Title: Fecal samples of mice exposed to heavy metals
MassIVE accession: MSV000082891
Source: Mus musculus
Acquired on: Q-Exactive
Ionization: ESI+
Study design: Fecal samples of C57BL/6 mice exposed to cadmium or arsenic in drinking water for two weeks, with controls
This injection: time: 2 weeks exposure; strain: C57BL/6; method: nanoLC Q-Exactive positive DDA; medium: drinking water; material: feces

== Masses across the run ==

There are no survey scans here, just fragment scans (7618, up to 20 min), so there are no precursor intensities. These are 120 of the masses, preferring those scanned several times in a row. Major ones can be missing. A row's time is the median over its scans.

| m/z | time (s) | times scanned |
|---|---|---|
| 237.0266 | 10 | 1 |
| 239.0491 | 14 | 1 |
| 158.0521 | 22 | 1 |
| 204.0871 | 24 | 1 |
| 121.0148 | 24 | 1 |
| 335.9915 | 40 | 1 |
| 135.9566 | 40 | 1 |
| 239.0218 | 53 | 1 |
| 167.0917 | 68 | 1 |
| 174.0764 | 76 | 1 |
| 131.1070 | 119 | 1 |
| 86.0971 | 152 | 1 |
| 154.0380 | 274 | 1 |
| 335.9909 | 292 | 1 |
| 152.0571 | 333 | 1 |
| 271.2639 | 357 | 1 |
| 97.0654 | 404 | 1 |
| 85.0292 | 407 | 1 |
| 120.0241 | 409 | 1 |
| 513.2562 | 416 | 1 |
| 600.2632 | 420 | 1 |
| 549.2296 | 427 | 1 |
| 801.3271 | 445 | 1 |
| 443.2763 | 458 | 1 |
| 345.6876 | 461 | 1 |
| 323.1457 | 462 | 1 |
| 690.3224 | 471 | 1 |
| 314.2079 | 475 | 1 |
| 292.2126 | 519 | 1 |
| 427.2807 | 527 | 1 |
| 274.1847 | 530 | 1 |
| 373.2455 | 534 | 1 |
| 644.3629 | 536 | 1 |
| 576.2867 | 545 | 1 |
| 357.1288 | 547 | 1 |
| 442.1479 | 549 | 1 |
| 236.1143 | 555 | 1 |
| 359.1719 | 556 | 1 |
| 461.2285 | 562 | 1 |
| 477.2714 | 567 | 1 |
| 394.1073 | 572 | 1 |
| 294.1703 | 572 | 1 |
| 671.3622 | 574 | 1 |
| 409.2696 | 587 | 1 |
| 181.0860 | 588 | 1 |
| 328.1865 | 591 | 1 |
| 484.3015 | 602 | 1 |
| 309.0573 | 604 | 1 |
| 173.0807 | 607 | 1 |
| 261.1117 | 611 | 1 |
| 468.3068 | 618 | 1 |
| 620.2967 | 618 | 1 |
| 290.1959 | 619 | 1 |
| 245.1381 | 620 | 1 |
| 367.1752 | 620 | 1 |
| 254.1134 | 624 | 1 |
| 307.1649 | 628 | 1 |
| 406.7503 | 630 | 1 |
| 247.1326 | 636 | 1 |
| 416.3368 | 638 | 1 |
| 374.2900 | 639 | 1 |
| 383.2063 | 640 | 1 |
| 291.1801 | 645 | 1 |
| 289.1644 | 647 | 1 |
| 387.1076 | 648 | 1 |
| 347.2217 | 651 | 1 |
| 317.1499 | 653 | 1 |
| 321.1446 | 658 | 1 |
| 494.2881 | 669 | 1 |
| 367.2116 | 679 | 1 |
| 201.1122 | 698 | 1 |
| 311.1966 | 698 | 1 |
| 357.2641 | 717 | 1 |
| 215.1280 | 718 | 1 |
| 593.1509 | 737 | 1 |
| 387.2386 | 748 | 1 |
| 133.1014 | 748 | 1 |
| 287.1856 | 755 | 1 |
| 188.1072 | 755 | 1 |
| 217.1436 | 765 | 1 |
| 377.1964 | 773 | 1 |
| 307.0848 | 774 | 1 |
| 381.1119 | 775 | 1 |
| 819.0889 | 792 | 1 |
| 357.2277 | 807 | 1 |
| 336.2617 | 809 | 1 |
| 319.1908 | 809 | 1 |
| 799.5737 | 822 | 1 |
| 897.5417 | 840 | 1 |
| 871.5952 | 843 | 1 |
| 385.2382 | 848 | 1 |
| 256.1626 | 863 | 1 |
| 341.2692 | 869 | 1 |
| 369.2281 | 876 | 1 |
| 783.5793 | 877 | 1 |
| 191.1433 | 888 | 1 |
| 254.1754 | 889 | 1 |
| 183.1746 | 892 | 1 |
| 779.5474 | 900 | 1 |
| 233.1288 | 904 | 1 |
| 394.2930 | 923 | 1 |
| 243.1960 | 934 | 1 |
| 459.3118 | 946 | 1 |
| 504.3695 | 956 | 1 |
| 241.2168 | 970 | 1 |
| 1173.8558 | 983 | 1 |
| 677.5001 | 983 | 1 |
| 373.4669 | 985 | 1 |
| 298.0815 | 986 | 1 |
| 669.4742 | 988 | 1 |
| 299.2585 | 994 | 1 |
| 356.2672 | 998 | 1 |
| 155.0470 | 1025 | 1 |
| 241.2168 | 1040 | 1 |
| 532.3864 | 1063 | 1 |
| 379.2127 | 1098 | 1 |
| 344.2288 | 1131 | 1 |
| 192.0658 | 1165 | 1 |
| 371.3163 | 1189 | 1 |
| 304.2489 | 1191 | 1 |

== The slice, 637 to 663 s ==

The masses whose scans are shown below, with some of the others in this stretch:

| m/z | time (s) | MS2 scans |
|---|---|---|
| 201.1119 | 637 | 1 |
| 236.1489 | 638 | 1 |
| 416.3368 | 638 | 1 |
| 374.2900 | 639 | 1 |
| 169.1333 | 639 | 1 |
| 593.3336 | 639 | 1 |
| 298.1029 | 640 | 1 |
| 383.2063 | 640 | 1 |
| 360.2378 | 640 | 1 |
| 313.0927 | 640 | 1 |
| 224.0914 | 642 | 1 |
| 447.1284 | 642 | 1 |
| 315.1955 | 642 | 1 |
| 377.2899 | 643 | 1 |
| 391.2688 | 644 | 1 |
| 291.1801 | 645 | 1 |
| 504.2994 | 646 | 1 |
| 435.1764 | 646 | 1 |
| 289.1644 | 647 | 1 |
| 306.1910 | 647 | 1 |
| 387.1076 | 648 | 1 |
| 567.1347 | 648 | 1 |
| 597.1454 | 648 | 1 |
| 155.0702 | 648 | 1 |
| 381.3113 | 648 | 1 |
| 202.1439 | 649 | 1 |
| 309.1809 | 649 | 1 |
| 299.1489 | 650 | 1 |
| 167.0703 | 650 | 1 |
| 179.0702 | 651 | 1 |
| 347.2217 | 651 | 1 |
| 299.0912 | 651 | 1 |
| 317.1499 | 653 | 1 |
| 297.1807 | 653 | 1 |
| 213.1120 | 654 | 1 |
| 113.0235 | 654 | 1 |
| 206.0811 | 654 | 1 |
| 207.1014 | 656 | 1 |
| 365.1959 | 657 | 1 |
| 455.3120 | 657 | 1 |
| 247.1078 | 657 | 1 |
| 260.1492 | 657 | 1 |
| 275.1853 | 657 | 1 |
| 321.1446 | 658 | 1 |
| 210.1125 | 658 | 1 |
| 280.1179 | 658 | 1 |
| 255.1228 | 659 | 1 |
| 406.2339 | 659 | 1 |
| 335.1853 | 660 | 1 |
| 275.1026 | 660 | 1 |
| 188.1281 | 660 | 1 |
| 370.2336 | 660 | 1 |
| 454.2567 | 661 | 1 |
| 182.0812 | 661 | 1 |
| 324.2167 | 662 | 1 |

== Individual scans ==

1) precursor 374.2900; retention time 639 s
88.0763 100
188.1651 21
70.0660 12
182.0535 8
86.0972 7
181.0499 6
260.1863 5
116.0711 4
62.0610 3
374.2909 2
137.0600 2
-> Likely formula C20H39NO5 ([M+H]+, ion C20H40NO5+).
Annotated peaks: m/z 70.0660 C4H8N+; m/z 86.0972 C5H12N+; m/z 88.0763 C4H10NO+; m/z 188.1651 C10H22NO2+; m/z 260.1863 C13H26NO4+; m/z 374.2909 C20H40NO5+ (precursor)

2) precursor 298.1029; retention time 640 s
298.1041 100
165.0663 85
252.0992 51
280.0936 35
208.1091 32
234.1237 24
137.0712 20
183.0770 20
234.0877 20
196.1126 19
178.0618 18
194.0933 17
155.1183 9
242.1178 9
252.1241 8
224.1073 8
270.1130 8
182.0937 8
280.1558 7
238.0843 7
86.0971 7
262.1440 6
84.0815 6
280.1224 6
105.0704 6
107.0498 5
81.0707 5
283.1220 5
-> Best ion formula, uncertain: C12H16N3O6+. A better scan would help confirm this.
Annotated peaks: m/z 81.0707 C6H9+; m/z 84.0815 C5H10N+; m/z 86.0971 C5H12N+; m/z 105.0704 C8H9+; m/z 107.0498 C7H7O+; m/z 137.0712 C7H9N2O+; m/z 165.0663 C8H9N2O2+; m/z 178.0618 C8H8N3O2+; m/z 182.0937 C8H12N3O2+; m/z 183.0770 C8H11N2O3+; m/z 194.0933 C9H12N3O2+; m/z 208.1091 C10H14N3O2+ loss of C2H2O4; m/z 234.0877 C11H12N3O3+ loss of CH2O2 + H2O; m/z 238.0843 C10H12N3O4+ loss of C2H4O2; m/z 252.0992 C11H14N3O4+ loss of CH2O2; m/z 280.0936 C12H14N3O5+ loss of H2O; m/z 298.1041 C12H16N3O6+ (precursor)

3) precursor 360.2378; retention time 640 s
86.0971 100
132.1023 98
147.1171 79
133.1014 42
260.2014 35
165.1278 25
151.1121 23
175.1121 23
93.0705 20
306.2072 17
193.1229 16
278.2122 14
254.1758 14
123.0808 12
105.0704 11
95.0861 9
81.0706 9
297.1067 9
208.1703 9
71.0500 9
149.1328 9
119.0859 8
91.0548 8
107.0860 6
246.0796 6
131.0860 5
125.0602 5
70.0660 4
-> Likely formula C18H33NO6 ([M+H]+, ion C18H34NO6+).
Annotated peaks: m/z 70.0660 C4H8N+; m/z 71.0500 C4H7O+; m/z 81.0706 C6H9+; m/z 86.0971 C5H12N+; m/z 91.0548 C7H7+; m/z 93.0705 C7H9+; m/z 95.0861 C7H11+; m/z 105.0704 C8H9+; m/z 107.0860 C8H11+; m/z 119.0859 C9H11+; m/z 123.0808 C8H11O+; m/z 125.0602 C7H9O2+; m/z 131.0860 C10H11+; m/z 132.1023 C6H14NO2+; m/z 133.1014 C10H13+; m/z 147.1171 C11H15+; m/z 149.1328 C11H17+; m/z 151.1121 C10H15O+; m/z 165.1278 C11H17O+; m/z 175.1121 C12H15O+; m/z 193.1229 C12H17O2+; m/z 208.1703 C13H22NO+; m/z 254.1758 C14H24NO3+; m/z 260.2014 C17H26NO+; m/z 278.2122 C17H28NO2+; m/z 306.2072 C18H28NO3+ loss of 3 H2O

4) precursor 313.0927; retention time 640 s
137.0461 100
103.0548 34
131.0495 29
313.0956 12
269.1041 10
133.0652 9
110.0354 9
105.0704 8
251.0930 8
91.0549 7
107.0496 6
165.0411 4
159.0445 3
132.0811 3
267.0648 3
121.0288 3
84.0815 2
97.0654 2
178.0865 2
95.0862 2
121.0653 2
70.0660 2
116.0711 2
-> Precursor loses CO2 to 269.1041. By mass alone: 110.0354 C4H4N3O+, 107.0496 C7H7O+, 105.0704 C8H9+, 103.0548 C8H7+, 91.0549 C7H7+. No formula scored well. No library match.

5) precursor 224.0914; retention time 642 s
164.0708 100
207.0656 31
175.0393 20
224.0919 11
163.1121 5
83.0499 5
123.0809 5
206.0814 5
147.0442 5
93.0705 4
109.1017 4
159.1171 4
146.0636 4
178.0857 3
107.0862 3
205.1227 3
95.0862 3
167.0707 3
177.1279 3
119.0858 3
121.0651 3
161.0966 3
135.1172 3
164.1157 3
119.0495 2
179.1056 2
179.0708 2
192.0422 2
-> Likely formula C11H13NO4 ([M+H]+, ion C11H14NO4+).
Annotated peaks: m/z 83.0499 C5H7O+; m/z 93.0705 C7H9+; m/z 109.1017 C8H13+; m/z 123.0809 C8H11O+; m/z 147.0442 C9H7O2+ loss of C2H7NO2; m/z 164.0708 C9H10NO2+ loss of C2H4O2; m/z 175.0393 C10H7O3+; m/z 206.0814 C11H12NO3+ loss of H2O; m/z 207.0656 C11H11O4+ loss of NH3; m/z 224.0919 C11H14NO4+ (precursor)

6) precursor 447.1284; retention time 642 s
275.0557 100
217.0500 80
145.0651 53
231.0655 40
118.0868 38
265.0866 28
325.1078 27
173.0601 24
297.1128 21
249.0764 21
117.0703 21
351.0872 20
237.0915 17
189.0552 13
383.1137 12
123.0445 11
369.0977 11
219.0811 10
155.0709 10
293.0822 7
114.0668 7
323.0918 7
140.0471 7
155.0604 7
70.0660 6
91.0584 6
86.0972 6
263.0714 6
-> Likely formula C22H22O10 ([M+H]+, ion C22H23O10+).
Annotated peaks: m/z 117.0703 C9H9+; m/z 123.0445 C7H7O2+; m/z 145.0651 C10H9O+; m/z 155.0709 C8H11O3+; m/z 173.0601 C11H9O2+; m/z 189.0552 C11H9O3+; m/z 217.0500 C12H9O4+; m/z 219.0811 C16H11O+; m/z 231.0655 C13H11O4+; m/z 237.0915 C16H13O2+; m/z 249.0764 C13H13O5+; m/z 263.0714 C17H11O3+; m/z 265.0866 C17H13O3+; m/z 275.0557 C14H11O6+; m/z 293.0822 C18H13O4+; m/z 297.1128 C18H17O4+; m/z 323.0918 C19H15O5+; m/z 325.1078 C19H17O5+; m/z 351.0872 C20H15O6+; m/z 369.0977 C20H17O7+ loss of C2H6O3; m/z 383.1137 C21H19O7+ loss of CH2O2 + H2O
Structure candidates for C22H22O10 [M+H]+, most likely first: COc1cc(C2c3c(cc(OC)c(O)c3OC)C=C(C(=O)O)C2C(=O)O)cc(OC)c1O, p=0.11; COc1cc(C=C2C(=O)OC(c3cc(OC)c(O)c(OC)c3)C2C(=O)O)cc(OC)c1O, p=0.09; COC1=CC(=CC(C(=O)O)C(=Cc2cc(OC)c(O)c(OC)c2)C(=O)O)C=C(OC)C1=O, p=0.05; other, p=0.75

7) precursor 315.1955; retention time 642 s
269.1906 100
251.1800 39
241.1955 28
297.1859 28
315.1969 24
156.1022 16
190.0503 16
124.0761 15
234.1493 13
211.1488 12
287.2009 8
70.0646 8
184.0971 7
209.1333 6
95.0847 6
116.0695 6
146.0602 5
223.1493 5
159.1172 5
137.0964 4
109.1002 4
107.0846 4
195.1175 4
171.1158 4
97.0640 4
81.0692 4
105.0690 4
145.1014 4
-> Composition C20H27O3+; not identified further. Likely class: Prenol lipids.
Annotated peaks: m/z 137.0964 C9H13O+; m/z 159.1172 C12H15+; m/z 195.1175 C15H15+; m/z 209.1333 C16H17+; m/z 211.1488 C16H19+; m/z 223.1493 C17H19+ loss of C3H8O3; m/z 241.1955 C18H25+ loss of C2H2O3; m/z 251.1800 C19H23+ loss of CH2O2 + H2O; m/z 269.1906 C19H25O+ loss of CH2O2; m/z 287.2009 C19H27O2+ loss of CO; m/z 297.1859 C20H25O2+ loss of H2O; m/z 315.1969 C20H27O3+ (precursor)

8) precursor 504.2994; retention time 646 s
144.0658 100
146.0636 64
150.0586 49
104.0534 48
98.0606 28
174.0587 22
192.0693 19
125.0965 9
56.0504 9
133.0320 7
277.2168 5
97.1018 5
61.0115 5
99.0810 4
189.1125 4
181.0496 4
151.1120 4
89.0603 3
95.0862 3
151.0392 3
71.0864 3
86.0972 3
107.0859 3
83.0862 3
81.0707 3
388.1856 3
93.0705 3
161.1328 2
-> Likely formula C25H45NO7S ([M+H]+, ion C25H46NO7S+).
Annotated peaks: m/z 56.0504 C3H6N+; m/z 61.0115 C2H5S+; m/z 97.1018 C7H13+; m/z 98.0606 C5H8NO+; m/z 99.0810 C6H11O+; m/z 104.0534 C4H10NS+; m/z 125.0965 C8H13O+; m/z 133.0320 C5H9O2S+; m/z 144.0658 C6H10NO3+; m/z 146.0636 C6H12NOS+; m/z 150.0586 C5H12NO2S+; m/z 174.0587 C7H12NO2S+; m/z 192.0693 C7H14NO3S+; m/z 277.2168 C18H29O2+

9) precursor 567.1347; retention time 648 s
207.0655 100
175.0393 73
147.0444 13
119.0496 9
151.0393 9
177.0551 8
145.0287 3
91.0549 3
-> Formula C25H26O15 ([M+H]+), rings plus double bonds: 13. No structure assigned.
Annotated peaks: m/z 119.0496 C8H7O+; m/z 147.0444 C9H7O2+; m/z 151.0393 C8H7O3+; m/z 175.0393 C10H7O3+; m/z 177.0551 C10H9O3+; m/z 207.0655 C11H11O4+

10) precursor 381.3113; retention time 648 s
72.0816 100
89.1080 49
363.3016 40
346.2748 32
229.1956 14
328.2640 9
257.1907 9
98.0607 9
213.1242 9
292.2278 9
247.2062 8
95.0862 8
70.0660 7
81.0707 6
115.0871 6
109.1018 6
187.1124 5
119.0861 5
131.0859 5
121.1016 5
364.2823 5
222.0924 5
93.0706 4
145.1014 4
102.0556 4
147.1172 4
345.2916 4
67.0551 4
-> Likely formula C22H40N2O3 ([M+H]+, ion C22H41N2O3+).
Annotated peaks: m/z 70.0660 C4H8N+; m/z 72.0816 C4H10N+; m/z 81.0707 C6H9+; m/z 89.1080 C4H13N2+; m/z 93.0706 C7H9+; m/z 95.0862 C7H11+; m/z 98.0607 C5H8NO+; m/z 102.0556 C4H8NO2+; m/z 109.1018 C8H13+; m/z 115.0871 C5H11N2O+; m/z 119.0861 C9H11+; m/z 121.1016 C9H13+; m/z 131.0859 C10H11+; m/z 145.1014 C11H13+; m/z 147.1172 C11H15+; m/z 187.1124 C13H15O+; m/z 213.1242 C10H17N2O3+; m/z 247.2062 C17H27O+; m/z 292.2278 C18H30NO2+ loss of C4H11NO; m/z 328.2640 C22H34NO+ loss of 2 H2O + NH3; m/z 345.2916 C22H37N2O+ loss of 2 H2O; m/z 346.2748 C22H36NO2+ loss of H2O + NH3; m/z 363.3016 C22H39N2O2+ loss of H2O
Structure candidates for C22H40N2O3 [M+H]+, most likely first: CCCCCC(O)C=CC1CCC(=O)C1CCCCC(=O)NCCCCN (in silico), p=0.11; other, p=0.89

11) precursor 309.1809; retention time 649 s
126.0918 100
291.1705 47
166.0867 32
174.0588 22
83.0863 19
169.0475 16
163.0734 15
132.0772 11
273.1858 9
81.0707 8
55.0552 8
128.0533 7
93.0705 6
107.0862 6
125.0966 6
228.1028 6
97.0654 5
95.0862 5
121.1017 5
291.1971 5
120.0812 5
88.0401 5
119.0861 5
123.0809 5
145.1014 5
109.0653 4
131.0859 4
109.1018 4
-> Likely formula C16H24N2O4 ([M+H]+, ion C16H25N2O4+).
Annotated peaks: m/z 55.0552 C4H7+; m/z 81.0707 C6H9+; m/z 83.0863 C6H11+; m/z 88.0401 C3H6NO2+; m/z 93.0705 C7H9+; m/z 95.0862 C7H11+; m/z 97.0654 C6H9O+; m/z 107.0862 C8H11+; m/z 109.0653 C7H9O+; m/z 109.1018 C8H13+; m/z 119.0861 C9H11+; m/z 120.0812 C8H10N+; m/z 121.1017 C9H13+; m/z 123.0809 C8H11O+; m/z 125.0966 C8H13O+; m/z 126.0918 C7H12NO+; m/z 131.0859 C10H11+; m/z 145.1014 C11H13+; m/z 166.0867 C9H12NO2+; m/z 228.1028 C14H14NO2+; m/z 291.1705 C16H23N2O3+ loss of H2O

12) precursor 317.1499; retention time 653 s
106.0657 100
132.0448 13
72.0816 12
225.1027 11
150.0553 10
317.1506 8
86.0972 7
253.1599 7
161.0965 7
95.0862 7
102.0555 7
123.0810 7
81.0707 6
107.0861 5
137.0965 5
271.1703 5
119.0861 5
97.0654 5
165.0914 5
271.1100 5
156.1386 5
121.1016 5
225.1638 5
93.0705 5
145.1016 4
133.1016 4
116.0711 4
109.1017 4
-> Best ion formula, uncertain: C17H21N2O4+. A better scan would help confirm this.
Annotated peaks: m/z 72.0816 C4H10N+; m/z 81.0707 C6H9+; m/z 86.0972 C5H12N+; m/z 93.0705 C7H9+; m/z 95.0862 C7H11+; m/z 97.0654 C6H9O+; m/z 102.0555 C4H8NO2+; m/z 106.0657 C7H8N+; m/z 107.0861 C8H11+; m/z 109.1017 C8H13+; m/z 116.0711 C5H10NO2+; m/z 119.0861 C9H11+; m/z 121.1016 C9H13+; m/z 123.0810 C8H11O+; m/z 132.0448 C8H6NO+; m/z 133.1016 C10H13+; m/z 137.0965 C9H13O+; m/z 145.1016 C11H13+; m/z 150.0553 C8H8NO2+; m/z 161.0965 C11H13O+; m/z 165.0914 C10H13O2+; m/z 225.1027 C14H13N2O+ loss of C3H8O3; m/z 271.1100 C15H15N2O3+ loss of C2H6O; m/z 317.1506 C17H21N2O4+ (precursor)

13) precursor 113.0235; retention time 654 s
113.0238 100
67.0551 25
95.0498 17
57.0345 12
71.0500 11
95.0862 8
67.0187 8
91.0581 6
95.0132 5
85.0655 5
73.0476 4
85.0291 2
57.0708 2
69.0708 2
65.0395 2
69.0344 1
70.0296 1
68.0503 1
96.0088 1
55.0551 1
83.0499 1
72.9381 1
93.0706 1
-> Likely formula C5H4O3 ([M+H]+, ion C5H5O3+).

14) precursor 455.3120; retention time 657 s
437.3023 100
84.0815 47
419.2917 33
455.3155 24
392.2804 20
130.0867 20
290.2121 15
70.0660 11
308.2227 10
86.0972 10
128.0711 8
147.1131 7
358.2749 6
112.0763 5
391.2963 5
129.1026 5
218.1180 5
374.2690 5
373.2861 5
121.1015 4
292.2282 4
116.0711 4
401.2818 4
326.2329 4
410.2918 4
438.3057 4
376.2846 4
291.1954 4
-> Likely formula C24H42N2O6 ([M+H]+, ion C24H43N2O6+).
Annotated peaks: m/z 70.0660 C4H8N+; m/z 84.0815 C5H10N+; m/z 86.0972 C5H12N+; m/z 112.0763 C6H10NO+; m/z 128.0711 C6H10NO2+; m/z 129.1026 C6H13N2O+; m/z 130.0867 C6H12NO2+; m/z 147.1131 C6H15N2O2+; m/z 218.1180 C13H16NO2+; m/z 290.2121 C18H28NO2+; m/z 308.2227 C18H30NO3+; m/z 358.2749 C23H36NO2+; m/z 373.2861 C23H37N2O2+; m/z 391.2963 C23H39N2O3+ loss of CH2O2 + H2O; m/z 392.2804 C23H38NO4+ loss of CH5NO2; m/z 419.2917 C24H39N2O4+ loss of 2 H2O; m/z 437.3023 C24H41N2O5+ loss of H2O; m/z 455.3155 C24H43N2O6+ (precursor)

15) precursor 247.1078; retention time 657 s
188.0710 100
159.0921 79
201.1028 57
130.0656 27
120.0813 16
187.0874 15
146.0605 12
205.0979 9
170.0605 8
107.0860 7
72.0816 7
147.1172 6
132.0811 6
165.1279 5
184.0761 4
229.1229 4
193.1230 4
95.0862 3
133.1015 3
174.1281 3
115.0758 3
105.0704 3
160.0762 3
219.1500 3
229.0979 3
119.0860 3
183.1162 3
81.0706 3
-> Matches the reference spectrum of N-Acetyltryptophan. Formula C13H14N2O3, ion [M+H]+, structure CC(=O)NC(Cc1c[nH]c2ccccc12)C(=O)O. A positional isomer or stereoisomer could give the same spectrum.
Annotated peaks: m/z 130.0656 C9H8N+ indolylmethyl (quinolinium); m/z 132.0811 C9H10N+; m/z 146.0605 C9H8NO+; m/z 159.0921 C10H11N2+ tryptophan immonium; m/z 160.0762 C10H10NO+ loss of C3H5NO2; m/z 170.0605 C11H8NO+ loss of C2H7NO2; m/z 184.0761 C12H10NO+ loss of CH5NO2; m/z 187.0874 C11H11N2O+ loss of C2H4O2; m/z 188.0710 C11H10NO2+ loss of C2H5NO; m/z 201.1028 C12H13N2O+ loss of CH2O2; m/z 205.0979 C11H13N2O2+ loss of C2H2O; m/z 229.0979 C13H13N2O2+ loss of H2O

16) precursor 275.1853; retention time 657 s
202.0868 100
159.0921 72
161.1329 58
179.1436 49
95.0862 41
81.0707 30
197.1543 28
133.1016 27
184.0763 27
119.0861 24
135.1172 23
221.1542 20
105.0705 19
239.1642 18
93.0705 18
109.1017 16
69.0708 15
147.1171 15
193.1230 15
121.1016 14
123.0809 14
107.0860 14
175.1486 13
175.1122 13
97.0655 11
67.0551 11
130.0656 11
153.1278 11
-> Likely formula C14H26O5 ([M+H]+, ion C14H27O5+).
Annotated peaks: m/z 67.0551 C5H7+; m/z 69.0708 C5H9+; m/z 81.0707 C6H9+; m/z 93.0705 C7H9+; m/z 95.0862 C7H11+; m/z 97.0655 C6H9O+; m/z 105.0705 C8H9+; m/z 107.0860 C8H11+; m/z 109.1017 C8H13+; m/z 119.0861 C9H11+; m/z 121.1016 C9H13+; m/z 123.0809 C8H11O+; m/z 133.1016 C10H13+; m/z 135.1172 C10H15+; m/z 147.1171 C11H15+; m/z 153.1278 C10H17O+; m/z 161.1329 C12H17+; m/z 175.1122 C12H15O+; m/z 175.1486 C13H19+; m/z 179.1436 C12H19O+; m/z 193.1230 C12H17O2+; m/z 197.1543 C12H21O2+ loss of C2H6O3; m/z 221.1542 C14H21O2+ loss of 3 H2O; m/z 239.1642 C14H23O3+ loss of 2 H2O

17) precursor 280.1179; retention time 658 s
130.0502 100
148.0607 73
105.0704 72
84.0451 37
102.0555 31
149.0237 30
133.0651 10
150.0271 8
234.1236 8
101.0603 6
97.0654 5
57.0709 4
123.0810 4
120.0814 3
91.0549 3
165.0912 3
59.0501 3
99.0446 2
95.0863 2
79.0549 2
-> C14H17NO5, [M+H]+, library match (level 2). SMILES O=C(O)CCC(NC(=O)CCc1ccccc1)C(=O)O.
Annotated peaks: m/z 79.0549 C6H7+; m/z 84.0451 C4H6NO+; m/z 91.0549 C7H7+ benzyl/tropylium; m/z 102.0555 C4H8NO2+; m/z 105.0704 C8H9+; m/z 130.0502 C5H8NO3+; m/z 133.0651 C9H9O+; m/z 148.0607 C5H10NO4+

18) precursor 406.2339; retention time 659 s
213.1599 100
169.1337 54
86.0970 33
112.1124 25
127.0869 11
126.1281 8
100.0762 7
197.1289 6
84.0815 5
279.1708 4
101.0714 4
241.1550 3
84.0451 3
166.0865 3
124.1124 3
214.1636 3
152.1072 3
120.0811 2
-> Likely formula C21H31N3O5 ([M+H]+, ion C21H32N3O5+).
Annotated peaks: m/z 84.0815 C5H10N+; m/z 86.0970 C5H12N+; m/z 100.0762 C5H10NO+; m/z 112.1124 C7H14N+; m/z 126.1281 C8H16N+; m/z 127.0869 C6H11N2O+; m/z 169.1337 C9H17N2O+; m/z 197.1289 C10H17N2O2+; m/z 213.1599 C11H21N2O2+; m/z 279.1708 C15H23N2O3+

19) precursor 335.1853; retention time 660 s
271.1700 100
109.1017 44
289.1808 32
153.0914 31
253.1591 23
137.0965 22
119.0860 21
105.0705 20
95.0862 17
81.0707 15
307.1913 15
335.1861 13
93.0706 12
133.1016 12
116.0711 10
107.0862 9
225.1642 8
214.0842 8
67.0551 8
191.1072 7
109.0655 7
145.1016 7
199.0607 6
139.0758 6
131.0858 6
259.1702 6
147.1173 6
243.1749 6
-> Composition C19H27O5+; not identified further.
Annotated peaks: m/z 67.0551 C5H7+; m/z 81.0707 C6H9+; m/z 93.0706 C7H9+; m/z 95.0862 C7H11+; m/z 105.0705 C8H9+; m/z 107.0862 C8H11+; m/z 109.0655 C7H9O+; m/z 109.1017 C8H13+; m/z 119.0860 C9H11+; m/z 131.0858 C10H11+; m/z 133.1016 C10H13+; m/z 137.0965 C9H13O+; m/z 139.0758 C8H11O2+; m/z 145.1016 C11H13+; m/z 147.1173 C11H15+; m/z 153.0914 C9H13O2+; m/z 191.1072 C12H15O2+; m/z 199.0607 C9H11O5+; m/z 225.1642 C17H21+; m/z 243.1749 C17H23O+ loss of C2H4O4; m/z 253.1591 C18H21O+; m/z 259.1702 C17H23O2+ loss of C2H4O3; m/z 271.1700 C18H23O2+ loss of CH2O2 + H2O; m/z 289.1808 C18H25O3+ loss of CH2O2; m/z 307.1913 C18H27O4+ loss of CO; m/z 335.1861 C19H27O5+ (precursor)

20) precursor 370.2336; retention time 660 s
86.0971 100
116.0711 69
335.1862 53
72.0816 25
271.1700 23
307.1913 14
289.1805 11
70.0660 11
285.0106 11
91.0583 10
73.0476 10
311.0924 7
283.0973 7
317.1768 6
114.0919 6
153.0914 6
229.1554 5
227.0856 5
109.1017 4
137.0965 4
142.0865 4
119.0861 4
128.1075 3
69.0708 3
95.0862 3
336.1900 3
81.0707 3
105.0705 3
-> Best ion formula, uncertain: C18H32N3O5+.
Annotated peaks: m/z 70.0660 C4H8N+; m/z 72.0816 C4H10N+; m/z 86.0971 C5H12N+; m/z 109.1017 C8H13+; m/z 114.0919 C6H12NO+; m/z 116.0711 C5H10NO2+; m/z 137.0965 C9H13O+; m/z 142.0865 C7H12NO2+; m/z 153.0914 C9H13O2+; m/z 229.1554 C11H21N2O3+; m/z 271.1700 C16H21N3O+•

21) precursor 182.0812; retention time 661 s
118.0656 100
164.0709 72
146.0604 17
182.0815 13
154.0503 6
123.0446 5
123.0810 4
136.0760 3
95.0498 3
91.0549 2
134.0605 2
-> Likely formula C9H11NO3 ([M+H]+, ion C9H12NO3+).
Annotated peaks: m/z 118.0656 C8H8N+ loss of CH2O2 + H2O; m/z 123.0446 C7H7O2+ loss of C2H5NO; m/z 146.0604 C9H8NO+ loss of 2 H2O; m/z 154.0503 C7H8NO3+ loss of C2H4; m/z 164.0709 C9H10NO2+ loss of H2O; m/z 182.0815 C9H12NO3+ (precursor)
Structure candidates for C9H11NO3 [M+H]+, most likely first: Threo-3-Phenylserine, NC(C(=O)O)C(O)c1ccccc1, p=0.13; other, p=0.87

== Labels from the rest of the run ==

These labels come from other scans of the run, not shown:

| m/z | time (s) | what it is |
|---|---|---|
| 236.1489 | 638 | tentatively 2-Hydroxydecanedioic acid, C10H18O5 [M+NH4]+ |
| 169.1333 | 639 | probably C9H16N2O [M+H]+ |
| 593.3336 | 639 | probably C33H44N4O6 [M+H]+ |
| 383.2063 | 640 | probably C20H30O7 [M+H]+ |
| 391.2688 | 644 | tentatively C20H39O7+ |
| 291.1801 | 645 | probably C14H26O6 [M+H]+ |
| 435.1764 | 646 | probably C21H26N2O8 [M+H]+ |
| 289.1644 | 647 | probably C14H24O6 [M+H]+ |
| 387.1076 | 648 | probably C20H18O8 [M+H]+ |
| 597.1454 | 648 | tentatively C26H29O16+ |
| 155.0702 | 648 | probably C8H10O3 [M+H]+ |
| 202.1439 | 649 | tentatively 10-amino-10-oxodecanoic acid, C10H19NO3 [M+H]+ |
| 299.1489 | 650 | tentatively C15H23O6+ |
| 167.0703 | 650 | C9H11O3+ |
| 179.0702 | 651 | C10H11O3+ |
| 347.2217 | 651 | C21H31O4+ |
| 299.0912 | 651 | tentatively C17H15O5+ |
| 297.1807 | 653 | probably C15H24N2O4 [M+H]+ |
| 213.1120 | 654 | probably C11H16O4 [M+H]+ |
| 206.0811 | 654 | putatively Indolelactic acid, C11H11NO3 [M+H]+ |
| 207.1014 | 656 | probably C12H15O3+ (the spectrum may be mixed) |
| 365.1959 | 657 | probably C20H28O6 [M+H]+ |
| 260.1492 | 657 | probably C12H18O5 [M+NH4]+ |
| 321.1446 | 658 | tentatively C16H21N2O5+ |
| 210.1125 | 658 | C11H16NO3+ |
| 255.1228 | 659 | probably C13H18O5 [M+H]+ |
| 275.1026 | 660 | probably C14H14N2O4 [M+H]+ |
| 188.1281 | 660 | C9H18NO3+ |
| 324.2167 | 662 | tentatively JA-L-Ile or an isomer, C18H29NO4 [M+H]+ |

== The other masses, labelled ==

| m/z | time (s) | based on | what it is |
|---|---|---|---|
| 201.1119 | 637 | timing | probably [M+H-H2O]+ of the molecule that gives 236.1489 (tentatively 2-Hydroxydecanedioic acid) |
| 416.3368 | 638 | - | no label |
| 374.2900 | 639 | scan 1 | probably C20H39NO5 [M+H]+ |
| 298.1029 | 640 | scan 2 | tentatively C12H16N3O6+ |
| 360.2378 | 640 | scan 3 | probably C18H33NO6 [M+H]+ |
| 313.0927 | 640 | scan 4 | no label |
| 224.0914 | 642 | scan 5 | probably C11H13NO4 [M+H]+ |
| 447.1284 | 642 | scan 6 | probably C22H22O10 [M+H]+ |
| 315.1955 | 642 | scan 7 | C20H27O3+ |
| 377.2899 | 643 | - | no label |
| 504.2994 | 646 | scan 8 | probably C25H45NO7S [M+H]+ |
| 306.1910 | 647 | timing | probably [M+NH4]+ of the molecule that gives 289.1644 (C14H24O6) |
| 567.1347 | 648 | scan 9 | probably C25H26O15 [M+H]+ |
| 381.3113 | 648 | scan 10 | probably C22H40N2O3 [M+H]+ |
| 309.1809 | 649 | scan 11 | probably C16H24N2O4 [M+H]+ |
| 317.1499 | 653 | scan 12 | tentatively C17H21N2O4+ |
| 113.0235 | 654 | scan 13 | probably C5H4O3 [M+H]+ |
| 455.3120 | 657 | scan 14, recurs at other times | probably C24H42N2O6 [M+H]+ (perhaps background, or a peak's tail) |
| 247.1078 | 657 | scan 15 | putatively N-Acetyltryptophan, C13H14N2O3 [M+H]+ |
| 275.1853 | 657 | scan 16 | probably C14H26O5 [M+H]+ |
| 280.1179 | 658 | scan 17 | putatively O=C(O)CCC(NC(=O)CCc1ccccc1)C(=O)O, C14H17NO5 [M+H]+ |
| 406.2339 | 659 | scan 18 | probably C21H31N3O5 [M+H]+ |
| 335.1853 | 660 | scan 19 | C19H27O5+ |
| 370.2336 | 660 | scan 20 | tentatively C18H32N3O5+ |
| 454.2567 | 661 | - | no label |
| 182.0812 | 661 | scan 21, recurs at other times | probably C9H11NO3 [M+H]+ (perhaps background, or a peak's tail) |

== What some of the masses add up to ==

- At 638 s, 2 masses probably come from one molecule, tentatively 2-Hydroxydecanedioic acid (C10H18O5): 236.1489 [M+NH4]+ and 201.1119 [M+H-H2O]+.
- At 647 s, 2 masses probably come from one molecule, C14H24O6: 289.1644 [M+H]+ and 306.1910 [M+NH4]+.